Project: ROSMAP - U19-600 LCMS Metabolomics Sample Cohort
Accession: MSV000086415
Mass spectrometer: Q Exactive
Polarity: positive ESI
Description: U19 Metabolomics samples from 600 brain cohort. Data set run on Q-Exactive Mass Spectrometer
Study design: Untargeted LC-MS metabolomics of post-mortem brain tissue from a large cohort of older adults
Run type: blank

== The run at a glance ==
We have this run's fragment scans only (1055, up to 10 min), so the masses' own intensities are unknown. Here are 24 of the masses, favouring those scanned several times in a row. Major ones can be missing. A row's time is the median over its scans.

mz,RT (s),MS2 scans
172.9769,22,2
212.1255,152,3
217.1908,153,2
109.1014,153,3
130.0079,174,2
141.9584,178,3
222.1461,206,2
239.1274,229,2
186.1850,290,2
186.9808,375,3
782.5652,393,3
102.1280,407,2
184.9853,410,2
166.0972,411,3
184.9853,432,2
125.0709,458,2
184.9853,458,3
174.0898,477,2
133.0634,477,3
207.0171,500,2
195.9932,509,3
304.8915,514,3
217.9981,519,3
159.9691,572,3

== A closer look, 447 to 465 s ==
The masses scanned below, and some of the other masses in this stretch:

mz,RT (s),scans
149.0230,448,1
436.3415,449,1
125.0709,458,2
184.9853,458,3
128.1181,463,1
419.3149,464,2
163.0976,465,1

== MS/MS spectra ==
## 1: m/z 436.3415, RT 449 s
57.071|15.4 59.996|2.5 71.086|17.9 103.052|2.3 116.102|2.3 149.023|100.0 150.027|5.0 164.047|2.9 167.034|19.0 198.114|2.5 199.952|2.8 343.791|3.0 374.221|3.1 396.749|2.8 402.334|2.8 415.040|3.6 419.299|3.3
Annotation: Ion C26H46NO4+, likely [M+NH4]+ of C26H42O4; structure open. Confidence 0.90. Likely class: Benzene and substituted derivatives.
Candidates for C26H42O4 [M+NH4]+, with the chance of each: Dinonyl phthalate, CCCCCCCCCOC(=O)c1ccccc1C(=O)OCCCCCCCCC (11%); Octyl decyl phthalate, CCCCCCCCCCOC(=O)c1ccccc1C(=O)OCCCCCCCC (5%); 1-O-heptyl 2-O-undecyl benzene-1,2-dicarboxylate, CCCCCCCCCCCOC(=O)c1ccccc1C(=O)OCCCCCCC (4%); bis(2-ethylheptyl) benzene-1,2-dicarboxylate, CCCCCC(CC)COC(=O)c1ccccc1C(=O)OCC(CC)CCCCC (3%); other (77%)
Annotated peaks: 167.034 C8H7O4+; 149.023 C8H5O3+; 71.086 C5H11+; 57.071 C4H9+

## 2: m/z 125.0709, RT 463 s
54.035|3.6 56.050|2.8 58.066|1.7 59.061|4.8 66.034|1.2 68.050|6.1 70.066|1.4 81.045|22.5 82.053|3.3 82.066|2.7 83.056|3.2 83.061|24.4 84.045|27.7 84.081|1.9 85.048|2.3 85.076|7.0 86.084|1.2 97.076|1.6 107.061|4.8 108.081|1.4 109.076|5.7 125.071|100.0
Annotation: The ion is C6H9N2O+. Confidence 1.00.
Annotated peaks: 125.071 C6H9N2O+ precursor; 107.061 C6H7N2+ loss of H2O; 97.076 C5H9N2+ loss of CO; 84.045 C4H6NO+ loss of C2H3N; 83.061 C4H7N2+ loss of C2H2O; 82.066 C5H8N+ loss of HNCO; 81.045 C4H5N2+ loss of C2H4O; 70.066 C4H8N+ loss of C2HNO; 68.050 C4H6N+ loss of C2H3NO; 66.034 C4H4N+ loss of C2H5NO; 59.061 C2H7N2+ loss of C4H2O; 58.066 C3H8N+ loss of C3HNO; 56.050 C3H6N+ loss of C3H3NO; 54.035 C3H4N+ loss of C3H5NO

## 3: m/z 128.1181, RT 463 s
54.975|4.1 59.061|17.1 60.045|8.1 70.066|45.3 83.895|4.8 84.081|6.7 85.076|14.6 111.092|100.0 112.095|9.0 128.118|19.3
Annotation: The ion is C6H14N3+. Confidence 1.00.
Candidates for C6H13N3 [M+H]+, with the chance of each: 2-(2-methyl-4,5-dihydroimidazol-1-yl)ethanamine, CC1=NCCN1CCN (10%); other (90%)
Annotated peaks: 128.118 C6H14N3+ precursor; 111.092 C6H11N2+ loss of NH3; 85.076 C4H9N2+ loss of C2H5N; 84.081 C5H10N+ loss of CH4N2; 70.066 C4H8N+ loss of C2H6N2; 59.061 C2H7N2+ loss of C4H7N

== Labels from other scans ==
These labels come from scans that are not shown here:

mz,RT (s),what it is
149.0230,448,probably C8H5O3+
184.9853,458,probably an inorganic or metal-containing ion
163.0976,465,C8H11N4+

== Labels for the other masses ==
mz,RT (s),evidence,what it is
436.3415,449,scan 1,probably C26H42O4 [M+NH4]+
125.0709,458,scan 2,C6H9N2O+
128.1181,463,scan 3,C6H14N3+
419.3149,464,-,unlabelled